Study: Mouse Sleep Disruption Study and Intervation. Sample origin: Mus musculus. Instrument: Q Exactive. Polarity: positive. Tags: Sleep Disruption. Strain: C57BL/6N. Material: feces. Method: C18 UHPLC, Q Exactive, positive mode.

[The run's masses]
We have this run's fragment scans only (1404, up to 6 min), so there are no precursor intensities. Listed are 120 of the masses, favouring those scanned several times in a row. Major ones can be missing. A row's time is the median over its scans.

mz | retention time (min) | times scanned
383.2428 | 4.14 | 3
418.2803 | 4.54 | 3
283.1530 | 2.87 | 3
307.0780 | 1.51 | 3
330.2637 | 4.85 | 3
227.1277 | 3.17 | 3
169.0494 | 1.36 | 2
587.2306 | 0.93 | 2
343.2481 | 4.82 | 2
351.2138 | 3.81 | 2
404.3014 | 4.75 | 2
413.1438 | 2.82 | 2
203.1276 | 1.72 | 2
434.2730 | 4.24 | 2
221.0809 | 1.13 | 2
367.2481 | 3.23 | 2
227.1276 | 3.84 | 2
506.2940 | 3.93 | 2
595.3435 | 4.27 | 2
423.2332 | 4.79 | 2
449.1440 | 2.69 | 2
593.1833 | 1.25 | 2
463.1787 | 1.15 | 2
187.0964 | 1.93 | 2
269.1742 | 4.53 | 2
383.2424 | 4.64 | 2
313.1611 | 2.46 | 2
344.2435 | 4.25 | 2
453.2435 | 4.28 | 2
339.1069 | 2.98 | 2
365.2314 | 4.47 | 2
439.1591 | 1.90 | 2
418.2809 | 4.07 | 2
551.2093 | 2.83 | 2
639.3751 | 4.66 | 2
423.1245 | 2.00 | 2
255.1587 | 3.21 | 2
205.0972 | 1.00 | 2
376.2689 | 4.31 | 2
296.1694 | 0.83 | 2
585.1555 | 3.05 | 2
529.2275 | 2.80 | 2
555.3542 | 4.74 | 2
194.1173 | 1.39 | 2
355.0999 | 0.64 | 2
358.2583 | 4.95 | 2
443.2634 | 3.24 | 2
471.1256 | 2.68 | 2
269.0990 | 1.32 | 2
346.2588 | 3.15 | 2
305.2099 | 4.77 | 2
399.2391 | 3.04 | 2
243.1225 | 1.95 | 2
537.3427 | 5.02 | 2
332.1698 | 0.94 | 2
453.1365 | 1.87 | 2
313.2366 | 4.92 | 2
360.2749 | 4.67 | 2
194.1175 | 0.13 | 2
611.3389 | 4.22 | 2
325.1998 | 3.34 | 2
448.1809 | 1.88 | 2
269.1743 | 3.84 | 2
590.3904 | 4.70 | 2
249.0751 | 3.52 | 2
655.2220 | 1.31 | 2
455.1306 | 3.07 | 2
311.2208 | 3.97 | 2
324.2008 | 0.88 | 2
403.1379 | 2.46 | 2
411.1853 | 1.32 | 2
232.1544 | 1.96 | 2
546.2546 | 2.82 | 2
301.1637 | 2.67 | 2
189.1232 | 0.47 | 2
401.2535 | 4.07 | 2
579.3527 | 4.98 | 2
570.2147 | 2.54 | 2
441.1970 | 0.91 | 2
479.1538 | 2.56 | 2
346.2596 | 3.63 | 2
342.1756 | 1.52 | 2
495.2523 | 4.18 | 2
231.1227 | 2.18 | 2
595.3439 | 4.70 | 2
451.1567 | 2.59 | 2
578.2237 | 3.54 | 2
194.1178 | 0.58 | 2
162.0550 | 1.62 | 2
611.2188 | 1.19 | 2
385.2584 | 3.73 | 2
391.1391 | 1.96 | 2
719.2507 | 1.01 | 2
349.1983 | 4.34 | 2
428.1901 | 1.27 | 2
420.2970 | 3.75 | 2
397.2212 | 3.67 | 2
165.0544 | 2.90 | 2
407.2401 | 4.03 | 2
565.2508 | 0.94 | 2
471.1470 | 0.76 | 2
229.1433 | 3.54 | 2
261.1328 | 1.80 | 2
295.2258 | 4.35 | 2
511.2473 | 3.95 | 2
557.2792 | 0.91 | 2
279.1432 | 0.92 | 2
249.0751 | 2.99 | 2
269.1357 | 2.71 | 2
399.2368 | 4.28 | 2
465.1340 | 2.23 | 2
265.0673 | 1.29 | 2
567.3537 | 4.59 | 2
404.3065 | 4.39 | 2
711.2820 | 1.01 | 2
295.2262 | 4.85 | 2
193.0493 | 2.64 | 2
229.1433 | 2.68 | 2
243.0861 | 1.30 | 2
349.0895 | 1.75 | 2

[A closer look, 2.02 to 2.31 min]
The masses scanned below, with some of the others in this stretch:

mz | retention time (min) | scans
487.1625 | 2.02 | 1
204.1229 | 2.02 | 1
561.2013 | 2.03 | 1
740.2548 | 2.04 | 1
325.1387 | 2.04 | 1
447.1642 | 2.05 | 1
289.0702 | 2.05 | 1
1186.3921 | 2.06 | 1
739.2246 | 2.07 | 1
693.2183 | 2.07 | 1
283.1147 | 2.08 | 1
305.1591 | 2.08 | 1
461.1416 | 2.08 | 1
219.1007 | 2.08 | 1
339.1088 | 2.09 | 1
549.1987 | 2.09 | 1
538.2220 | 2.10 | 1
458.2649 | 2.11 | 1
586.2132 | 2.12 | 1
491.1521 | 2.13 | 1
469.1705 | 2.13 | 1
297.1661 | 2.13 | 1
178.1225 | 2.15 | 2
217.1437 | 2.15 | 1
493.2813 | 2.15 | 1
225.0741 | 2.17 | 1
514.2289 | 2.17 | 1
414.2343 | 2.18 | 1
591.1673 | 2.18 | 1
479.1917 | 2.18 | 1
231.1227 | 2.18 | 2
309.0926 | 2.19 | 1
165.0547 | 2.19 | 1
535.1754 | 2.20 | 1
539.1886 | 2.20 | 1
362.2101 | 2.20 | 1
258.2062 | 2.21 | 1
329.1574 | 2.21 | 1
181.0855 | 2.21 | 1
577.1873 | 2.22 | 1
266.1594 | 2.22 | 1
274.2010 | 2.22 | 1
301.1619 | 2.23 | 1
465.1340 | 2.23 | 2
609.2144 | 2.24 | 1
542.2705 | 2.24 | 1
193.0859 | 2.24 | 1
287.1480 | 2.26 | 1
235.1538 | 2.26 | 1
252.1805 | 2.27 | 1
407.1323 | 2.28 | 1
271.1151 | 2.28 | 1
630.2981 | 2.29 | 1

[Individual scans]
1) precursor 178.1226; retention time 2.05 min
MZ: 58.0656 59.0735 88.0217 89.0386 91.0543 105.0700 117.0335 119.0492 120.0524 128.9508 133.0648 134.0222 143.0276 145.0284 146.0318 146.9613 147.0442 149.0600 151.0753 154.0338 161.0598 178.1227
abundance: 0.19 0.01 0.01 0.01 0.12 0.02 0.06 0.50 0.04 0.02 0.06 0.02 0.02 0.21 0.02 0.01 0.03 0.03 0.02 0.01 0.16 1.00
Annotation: Mass differences fit C2H7N to 133.0648, C3H9N to 119.0492. Ion C11H16NO+, likely [M]+ of C11H16NO; structure open. This scan alone may not settle the call.
Candidates for C11H16NO [M]+, with the chance of each: (3-formylphenyl)methyl-trimethylazanium, C[N+](C)(C)Cc1cccc(C=O)c1: 23% | trimethyl(phenacyl)azanium, C[N+](C)(C)CC(=O)c1ccccc1: 13% | (2-formylphenyl)methyl-trimethylazanium, C[N+](C)(C)Cc1ccccc1C=O: 8% | (4-formylphenyl)methyl-trimethylazanium, C[N+](C)(C)Cc1ccc(C=O)cc1: 3% | none of these: 53%

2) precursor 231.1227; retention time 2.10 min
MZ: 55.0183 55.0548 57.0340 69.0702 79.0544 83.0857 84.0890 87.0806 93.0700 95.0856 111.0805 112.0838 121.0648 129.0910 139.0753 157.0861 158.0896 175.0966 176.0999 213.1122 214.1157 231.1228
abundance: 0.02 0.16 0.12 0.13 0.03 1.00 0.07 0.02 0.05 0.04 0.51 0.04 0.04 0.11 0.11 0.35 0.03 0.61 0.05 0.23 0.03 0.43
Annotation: Fragments: 175.0966 C8H15O4+, 157.0861 C8H13O3+, 111.0805 C7H11O+, 83.0857 C6H11+. Composition C11H19O5+; not identified further.
Candidates for C11H18O5 [M+H]+, with the chance of each: 8-(oxiran-2-ylmethoxy)-8-oxooctanoic acid, O=C(O)CCCCCCC(=O)OCC1CO1: 24% | O=C1CCCCCCC(=O)OC(CO)CO1 (in silico): 3% | none of these: 73%

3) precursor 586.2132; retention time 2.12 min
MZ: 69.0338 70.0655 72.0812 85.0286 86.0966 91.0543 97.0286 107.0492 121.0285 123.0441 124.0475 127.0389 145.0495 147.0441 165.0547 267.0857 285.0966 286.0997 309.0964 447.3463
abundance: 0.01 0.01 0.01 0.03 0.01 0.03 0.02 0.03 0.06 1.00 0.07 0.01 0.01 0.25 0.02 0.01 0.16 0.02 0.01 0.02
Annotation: Assigned product ions: 285.0966 C13H17O7+, 147.0441 C9H7O2+, 123.0441 C7H7O2+, 121.0285 C7H5O2+. Ion C26H36NO14+, likely [M+NH4]+ of C26H32O14; structure open.

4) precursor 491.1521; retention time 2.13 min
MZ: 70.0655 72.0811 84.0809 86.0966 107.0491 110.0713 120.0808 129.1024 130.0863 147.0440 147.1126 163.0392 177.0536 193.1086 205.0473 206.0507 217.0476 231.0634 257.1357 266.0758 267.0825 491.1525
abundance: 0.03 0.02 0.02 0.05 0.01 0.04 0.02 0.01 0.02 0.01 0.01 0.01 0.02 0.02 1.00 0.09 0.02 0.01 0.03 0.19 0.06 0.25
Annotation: Ion C22H28NaO11+, likely [M+Na]+ of C22H28O11; structure open.
Candidates for C22H28O11 [M+Na]+, with the chance of each: COc1cc(C(=O)C(CO)Oc2c(OC)cc(C(O)C(O)CO)cc2OC)cc(OC)c1O (in silico): 19% | none of these: 81%

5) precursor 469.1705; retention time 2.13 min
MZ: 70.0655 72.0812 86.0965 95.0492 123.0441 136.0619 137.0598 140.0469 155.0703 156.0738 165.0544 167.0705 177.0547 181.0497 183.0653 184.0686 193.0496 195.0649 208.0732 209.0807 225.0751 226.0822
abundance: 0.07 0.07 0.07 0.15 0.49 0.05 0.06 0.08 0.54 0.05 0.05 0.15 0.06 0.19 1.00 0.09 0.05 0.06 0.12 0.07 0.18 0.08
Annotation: Comes out with scan 4, and together they fit one molecule, C22H28O11, as [M+Na]+ there and [M+H]+ here. So this ion is probably C22H29O11+.
Candidates for C22H28O11 [M+H]+, with the chance of each: COc1cc(C(=O)C(CO)Oc2c(OC)cc(C(O)C(O)CO)cc2OC)cc(OC)c1O (in silico): 13% | none of these: 87%

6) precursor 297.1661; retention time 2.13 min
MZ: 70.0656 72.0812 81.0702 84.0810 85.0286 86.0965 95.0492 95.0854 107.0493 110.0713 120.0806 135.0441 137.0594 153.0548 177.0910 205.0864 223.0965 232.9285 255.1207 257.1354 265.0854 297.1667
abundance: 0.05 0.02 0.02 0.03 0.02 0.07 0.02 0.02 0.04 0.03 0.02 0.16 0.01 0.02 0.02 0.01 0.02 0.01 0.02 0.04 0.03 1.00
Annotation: Small ions: 95.0854 C7H11+, 86.0965 C5H12N+, 84.0810 C5H10N+, 72.0812 C4H10N+, 70.0656 C4H8N+. No confident formula. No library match.

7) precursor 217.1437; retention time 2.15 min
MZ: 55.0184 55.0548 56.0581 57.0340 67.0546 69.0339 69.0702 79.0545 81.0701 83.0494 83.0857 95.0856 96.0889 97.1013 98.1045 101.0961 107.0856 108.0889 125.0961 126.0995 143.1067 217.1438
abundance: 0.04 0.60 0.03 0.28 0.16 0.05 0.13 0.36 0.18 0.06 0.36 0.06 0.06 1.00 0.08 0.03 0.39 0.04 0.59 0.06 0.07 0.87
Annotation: Assigned ions: 97.1013 C7H13+, 55.0548 C4H7+. Tentatively the lipid MG 8:0;O (C11H22O5, [M+H-H2O]+).

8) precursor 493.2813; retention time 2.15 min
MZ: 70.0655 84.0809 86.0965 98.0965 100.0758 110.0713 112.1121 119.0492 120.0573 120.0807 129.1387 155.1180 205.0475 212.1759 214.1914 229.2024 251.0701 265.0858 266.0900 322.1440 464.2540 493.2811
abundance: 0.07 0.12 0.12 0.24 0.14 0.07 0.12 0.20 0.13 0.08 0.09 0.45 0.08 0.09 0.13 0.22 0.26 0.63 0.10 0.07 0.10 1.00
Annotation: Fragments: 265.0858 C17H13O3+, 155.1180 C8H15N2O+. [M+H]+ of C28H36N4O4; a weak lead is O=C1C2c3cc(ccc3OC2c2ccc(O)cc2)C2CC(O)=NCCCN1CCCCNCCCN2 or something close to it.
Candidates for C28H36N4O4 [M+H]+, with the chance of each: O=C1C2c3cc(ccc3OC2c2ccc(O)cc2)C2CC(O)=NCCCN1CCCCNCCCN2: 35% | O=C1CC2NCCCNCCCCN(CCCN1)C(=O)C=Cc1ccc(O)c(c1)Oc1ccc2cc1: 12% | O=C1CC2NCCCNCCCCN(CCCN1)C(=O)C1c3c(cccc32)OC1c1ccc(O)cc1: 11% | O=C1CC2NCCCCNCCCN(CCCN1)C(=O)C1c3cc2ccc3OC1c1ccc(O)cc1: 6% | none of these: 36%

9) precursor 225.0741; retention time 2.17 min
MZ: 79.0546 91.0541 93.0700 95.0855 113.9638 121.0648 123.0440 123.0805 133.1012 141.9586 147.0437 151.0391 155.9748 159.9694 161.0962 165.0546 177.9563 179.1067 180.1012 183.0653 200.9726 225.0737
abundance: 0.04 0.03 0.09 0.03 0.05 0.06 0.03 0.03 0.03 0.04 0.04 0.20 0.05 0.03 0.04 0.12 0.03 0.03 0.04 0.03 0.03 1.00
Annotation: Small ions: 95.0855 C7H11+, 93.0700 C7H9+, 91.0541 C7H7+, 79.0546 C6H7+. No confident formula. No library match.

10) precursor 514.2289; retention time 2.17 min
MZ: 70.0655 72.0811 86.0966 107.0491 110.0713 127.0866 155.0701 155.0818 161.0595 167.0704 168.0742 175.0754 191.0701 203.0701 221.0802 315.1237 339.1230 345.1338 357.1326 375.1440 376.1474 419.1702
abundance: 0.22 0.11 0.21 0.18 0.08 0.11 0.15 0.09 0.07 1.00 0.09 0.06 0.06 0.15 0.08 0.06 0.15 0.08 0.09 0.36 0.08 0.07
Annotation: Composition C24H36NO11+; not identified further.

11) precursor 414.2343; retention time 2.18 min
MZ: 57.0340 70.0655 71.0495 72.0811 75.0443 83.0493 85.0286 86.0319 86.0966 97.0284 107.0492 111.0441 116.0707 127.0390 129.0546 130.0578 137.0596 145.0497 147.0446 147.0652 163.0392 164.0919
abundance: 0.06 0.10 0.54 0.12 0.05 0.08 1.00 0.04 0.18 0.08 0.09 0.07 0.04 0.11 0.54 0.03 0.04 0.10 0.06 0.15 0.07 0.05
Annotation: Ion C17H36NO10+, likely [M+NH4]+ of C17H32O10; structure open. Class: Fatty Acyls.

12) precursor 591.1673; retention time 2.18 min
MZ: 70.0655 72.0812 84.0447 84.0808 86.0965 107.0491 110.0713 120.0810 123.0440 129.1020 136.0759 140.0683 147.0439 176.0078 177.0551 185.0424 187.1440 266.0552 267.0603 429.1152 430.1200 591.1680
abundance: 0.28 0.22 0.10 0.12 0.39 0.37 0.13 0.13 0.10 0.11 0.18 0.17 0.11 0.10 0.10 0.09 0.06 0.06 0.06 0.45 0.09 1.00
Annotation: Appears at about the same time as scan 3, and the two masses fit one molecule, C26H32O14, as [M+NH4]+ there and [M+Na]+ here. From this scan alone: Mass differences fit C6H10O5 to 429.1152, C12H20O10 to 267.0603. Small ions: 136.0759 C8H10NO+, 120.0810 C8H10N+, 86.0965 C5H12N+, 72.0812 C4H10N+, 70.0655 C4H8N+. No confident formula. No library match.

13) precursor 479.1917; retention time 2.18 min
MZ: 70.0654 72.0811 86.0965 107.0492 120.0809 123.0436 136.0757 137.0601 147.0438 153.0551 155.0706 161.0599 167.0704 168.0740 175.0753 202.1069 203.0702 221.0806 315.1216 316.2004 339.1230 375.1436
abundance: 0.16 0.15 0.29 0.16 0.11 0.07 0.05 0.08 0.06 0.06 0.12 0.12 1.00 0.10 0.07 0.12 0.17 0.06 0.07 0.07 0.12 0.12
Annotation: Small ions: 155.0706 C8H11O3+, 120.0809 C8H10N+, 86.0965 C5H12N+, 72.0811 C4H10N+, 70.0654 C4H8N+. Formula candidates: C25H27N4O6+, score 0.15. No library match.

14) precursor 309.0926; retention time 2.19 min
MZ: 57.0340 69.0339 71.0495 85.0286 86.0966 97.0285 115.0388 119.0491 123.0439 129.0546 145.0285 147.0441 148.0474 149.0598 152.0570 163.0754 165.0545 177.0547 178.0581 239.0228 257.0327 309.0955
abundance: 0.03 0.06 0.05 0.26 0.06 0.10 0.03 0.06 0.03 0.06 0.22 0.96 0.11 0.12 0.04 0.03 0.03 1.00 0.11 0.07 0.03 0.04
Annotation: Small ions: 97.0285 C5H5O2+, 86.0966 C5H12N+, 85.0286 C4H5O2+, 69.0339 C4H5O+. No confident formula. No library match.

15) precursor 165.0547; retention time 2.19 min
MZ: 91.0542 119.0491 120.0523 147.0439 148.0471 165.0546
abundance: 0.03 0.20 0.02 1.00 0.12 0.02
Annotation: Fragments: 147.0439 C9H7O2+, 119.0491 C8H7O+, 91.0542 C7H7+. [M+H]+ of p-coumaric acid (C9H8O3); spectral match. O=C(O)C=Cc1ccc(O)cc1. Compound class: Cinnamic acids and derivatives.

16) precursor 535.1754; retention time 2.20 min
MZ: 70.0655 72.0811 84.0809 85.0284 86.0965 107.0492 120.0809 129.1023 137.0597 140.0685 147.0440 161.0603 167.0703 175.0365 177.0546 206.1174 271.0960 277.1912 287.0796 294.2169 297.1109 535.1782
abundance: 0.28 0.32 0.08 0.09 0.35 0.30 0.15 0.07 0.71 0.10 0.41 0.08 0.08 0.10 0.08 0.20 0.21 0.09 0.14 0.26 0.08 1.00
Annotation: Small ions: 120.0809 C8H10N+, 107.0492 C7H7O+, 86.0965 C5H12N+, 72.0811 C4H10N+, 70.0655 C4H8N+. No confident formula. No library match.

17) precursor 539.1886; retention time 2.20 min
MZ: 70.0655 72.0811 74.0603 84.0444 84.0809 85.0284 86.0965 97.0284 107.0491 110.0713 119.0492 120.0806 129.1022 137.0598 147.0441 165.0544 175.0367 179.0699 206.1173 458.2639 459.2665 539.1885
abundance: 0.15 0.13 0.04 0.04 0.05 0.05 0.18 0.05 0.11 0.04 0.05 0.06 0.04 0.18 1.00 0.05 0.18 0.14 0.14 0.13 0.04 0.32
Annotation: Small ions: 120.0806 C8H10N+, 86.0965 C5H12N+, 84.0809 C5H10N+, 72.0811 C4H10N+, 70.0655 C4H8N+. No confident formula. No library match.

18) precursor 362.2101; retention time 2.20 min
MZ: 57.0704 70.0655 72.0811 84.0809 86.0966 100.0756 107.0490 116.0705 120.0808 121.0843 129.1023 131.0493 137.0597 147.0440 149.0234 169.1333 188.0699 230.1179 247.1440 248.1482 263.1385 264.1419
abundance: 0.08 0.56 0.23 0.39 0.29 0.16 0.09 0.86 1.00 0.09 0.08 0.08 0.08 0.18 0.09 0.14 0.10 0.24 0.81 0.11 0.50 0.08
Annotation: Fragments: 247.1440 C14H19N2O2+, 120.0808 C8H10N+, 116.0705 C5H10NO2+. Ion C19H28N3O4+, likely [M+H]+ of C19H27N3O4; structure open. Class: Carboxylic acids and derivatives.
Candidates for C19H27N3O4 [M+H]+, with the chance of each: NCCCCC(=O)NC(Cc1ccccc1)C(=O)N1CCCC1C(=O)O (in silico): 17% | Val-Phe-Pro, CC(C)C(N)C(=O)NC(Cc1ccccc1)C(=O)N1CCCC1C(=O)O: 4% | none of these: 79%

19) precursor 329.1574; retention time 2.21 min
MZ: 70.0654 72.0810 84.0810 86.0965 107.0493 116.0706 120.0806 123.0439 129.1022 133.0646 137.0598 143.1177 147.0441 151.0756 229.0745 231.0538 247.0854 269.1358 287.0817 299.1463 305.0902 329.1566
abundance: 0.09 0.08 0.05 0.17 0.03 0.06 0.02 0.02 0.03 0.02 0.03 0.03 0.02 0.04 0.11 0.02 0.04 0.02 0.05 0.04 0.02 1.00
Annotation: Mass differences fit CH2O to 299.1463, C2H4O2 to 269.1358. Small ions: 116.0706 C5H10NO2+, 86.0965 C5H12N+, 84.0810 C5H10N+, 72.0810 C4H10N+, 70.0654 C4H8N+. No confident formula. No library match.

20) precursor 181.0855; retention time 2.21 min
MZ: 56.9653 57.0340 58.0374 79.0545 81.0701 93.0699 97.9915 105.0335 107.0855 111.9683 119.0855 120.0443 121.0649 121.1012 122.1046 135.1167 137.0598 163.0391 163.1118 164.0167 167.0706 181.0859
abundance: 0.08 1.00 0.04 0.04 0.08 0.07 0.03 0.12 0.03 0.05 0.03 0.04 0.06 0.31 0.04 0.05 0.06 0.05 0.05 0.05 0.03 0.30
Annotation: Composition C10H13O3+; not identified further.

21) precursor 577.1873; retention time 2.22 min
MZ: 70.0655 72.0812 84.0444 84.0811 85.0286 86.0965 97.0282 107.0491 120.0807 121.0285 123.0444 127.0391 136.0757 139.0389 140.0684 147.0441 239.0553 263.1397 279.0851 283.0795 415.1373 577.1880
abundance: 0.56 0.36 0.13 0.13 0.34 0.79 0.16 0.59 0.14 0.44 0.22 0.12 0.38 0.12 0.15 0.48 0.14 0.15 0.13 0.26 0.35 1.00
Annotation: Small ions: 123.0444 C7H7O2+, 86.0965 C5H12N+, 85.0286 C4H5O2+, 72.0812 C4H10N+, 70.0655 C4H8N+. No confident formula. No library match.

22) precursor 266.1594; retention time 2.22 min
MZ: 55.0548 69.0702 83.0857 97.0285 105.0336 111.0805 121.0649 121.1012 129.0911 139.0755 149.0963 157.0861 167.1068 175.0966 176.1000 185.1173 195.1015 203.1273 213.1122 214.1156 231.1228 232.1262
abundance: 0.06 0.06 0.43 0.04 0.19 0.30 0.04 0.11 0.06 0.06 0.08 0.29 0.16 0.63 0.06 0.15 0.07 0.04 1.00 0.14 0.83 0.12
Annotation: Mass differences fit H2O + NH3 to 231.1228, C3H9NO2 to 175.0966. Tentatively the lipid MG 8:1;O2 (C11H20O6, [M+NH4]+).

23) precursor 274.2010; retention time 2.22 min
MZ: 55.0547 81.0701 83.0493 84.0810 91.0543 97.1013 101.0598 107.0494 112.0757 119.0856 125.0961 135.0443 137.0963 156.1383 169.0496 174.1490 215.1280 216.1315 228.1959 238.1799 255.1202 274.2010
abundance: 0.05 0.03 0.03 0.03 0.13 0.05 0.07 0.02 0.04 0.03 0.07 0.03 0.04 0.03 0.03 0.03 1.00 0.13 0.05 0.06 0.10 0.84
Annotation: Ion C14H28NO4+, likely [M]+ of C14H28NO4; structure open.
Candidates for C14H28NO4 [M]+, with the chance of each: 2-(8-carboxyoctanoyloxy)ethyl-trimethylazanium, C[N+](C)(C)CCOC(=O)CCCCCCCC(=O)O (in silico): 21% | none of these: 79%

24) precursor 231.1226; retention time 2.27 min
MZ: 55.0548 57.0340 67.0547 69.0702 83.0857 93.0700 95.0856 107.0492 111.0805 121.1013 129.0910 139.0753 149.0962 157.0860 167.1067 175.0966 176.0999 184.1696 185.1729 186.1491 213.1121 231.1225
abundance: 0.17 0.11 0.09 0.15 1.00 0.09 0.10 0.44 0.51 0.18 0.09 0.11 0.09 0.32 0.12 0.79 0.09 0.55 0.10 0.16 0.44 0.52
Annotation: Appears at about the same time as scan 22, and the two masses fit one molecule, C11H20O6, as [M+NH4]+ there and [M+H-H2O]+ here. That would make the ion C11H19O5+.

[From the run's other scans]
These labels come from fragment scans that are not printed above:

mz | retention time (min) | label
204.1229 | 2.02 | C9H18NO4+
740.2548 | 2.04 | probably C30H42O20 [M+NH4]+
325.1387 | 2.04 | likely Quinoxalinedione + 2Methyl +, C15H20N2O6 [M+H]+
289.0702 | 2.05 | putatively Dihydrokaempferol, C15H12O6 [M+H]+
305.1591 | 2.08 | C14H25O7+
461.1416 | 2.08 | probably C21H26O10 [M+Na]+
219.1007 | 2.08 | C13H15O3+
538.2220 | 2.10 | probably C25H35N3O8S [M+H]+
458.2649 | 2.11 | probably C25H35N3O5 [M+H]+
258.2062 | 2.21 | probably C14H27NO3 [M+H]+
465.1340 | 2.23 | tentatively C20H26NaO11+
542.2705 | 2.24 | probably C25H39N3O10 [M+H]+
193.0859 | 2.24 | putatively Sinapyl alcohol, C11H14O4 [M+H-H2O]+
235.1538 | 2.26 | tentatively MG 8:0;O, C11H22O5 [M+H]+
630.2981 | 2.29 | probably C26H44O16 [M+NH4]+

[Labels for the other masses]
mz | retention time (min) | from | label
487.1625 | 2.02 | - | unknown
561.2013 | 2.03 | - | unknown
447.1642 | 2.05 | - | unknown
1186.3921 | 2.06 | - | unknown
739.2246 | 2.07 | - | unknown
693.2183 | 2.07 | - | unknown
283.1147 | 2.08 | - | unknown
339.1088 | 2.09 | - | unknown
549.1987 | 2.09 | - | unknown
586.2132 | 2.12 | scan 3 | probably C26H32O14 [M+NH4]+
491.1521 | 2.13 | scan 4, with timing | probably [M+Na]+ of the molecule that gives 469.1705 (C22H28O11)
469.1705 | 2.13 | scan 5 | probably C22H28O11 [M+H]+
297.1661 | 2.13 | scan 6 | unknown
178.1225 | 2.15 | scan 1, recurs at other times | probably C11H16NO [M]+ (perhaps background, or a peak's tail)
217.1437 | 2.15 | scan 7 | tentatively MG 8:0;O, C11H22O5 [M+H-H2O]+
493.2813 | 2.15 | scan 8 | tentatively O=C1C2c3cc(ccc3OC2c2ccc(O)cc2)C2CC(O)=NCCCN1CCCCNCCCN2 or an isomer, C28H36N4O4 [M+H]+
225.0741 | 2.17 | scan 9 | unknown
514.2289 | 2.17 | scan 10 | C24H36NO11+
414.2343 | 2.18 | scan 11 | probably C17H32O10 [M+NH4]+
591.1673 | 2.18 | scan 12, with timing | probably [M+Na]+ of the molecule that gives 586.2132 (C26H32O14)
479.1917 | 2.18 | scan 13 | unknown
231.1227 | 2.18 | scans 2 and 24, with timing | probably [M+H-H2O]+ of the molecule that gives 266.1594 (tentatively MG 8:1;O2)
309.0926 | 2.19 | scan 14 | unknown
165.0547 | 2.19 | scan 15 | putatively p-coumaric acid, C9H8O3 [M+H]+
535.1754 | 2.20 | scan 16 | unknown
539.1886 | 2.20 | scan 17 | unknown
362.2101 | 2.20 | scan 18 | probably C19H27N3O4 [M+H]+
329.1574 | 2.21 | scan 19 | unknown
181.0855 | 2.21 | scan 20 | C10H13O3+
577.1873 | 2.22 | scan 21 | unknown
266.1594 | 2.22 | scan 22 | tentatively MG 8:1;O2, C11H20O6 [M+NH4]+
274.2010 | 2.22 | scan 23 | probably C14H28NO4 [M]+
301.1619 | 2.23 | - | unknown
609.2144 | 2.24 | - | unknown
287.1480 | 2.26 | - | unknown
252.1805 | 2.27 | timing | probably [M+NH4]+ of the molecule that gives 235.1538 (tentatively MG 8:0;O)
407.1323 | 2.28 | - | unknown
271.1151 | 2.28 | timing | probably [M+Na]+ of the molecule that gives 266.1594 (tentatively MG 8:1;O2)

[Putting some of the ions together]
- At 2.12 min, 2 masses probably come from one molecule, C26H32O14: 586.2132 [M+NH4]+ and 591.1673 [M+Na]+.
- At 2.13 min, 2 masses probably come from one molecule, C22H28O11: 469.1705 [M+H]+ and 491.1521 [M+Na]+.
- At 2.22 min, 3 masses probably come from one molecule, tentatively MG 8:1;O2 (C11H20O6): 266.1594 [M+NH4]+, 271.1151 [M+Na]+ and 231.1227 [M+H-H2O]+.
- At 2.26 min, 2 masses probably come from one molecule, tentatively MG 8:0;O (C11H22O5): 235.1538 [M+H]+ and 252.1805 [M+NH4]+.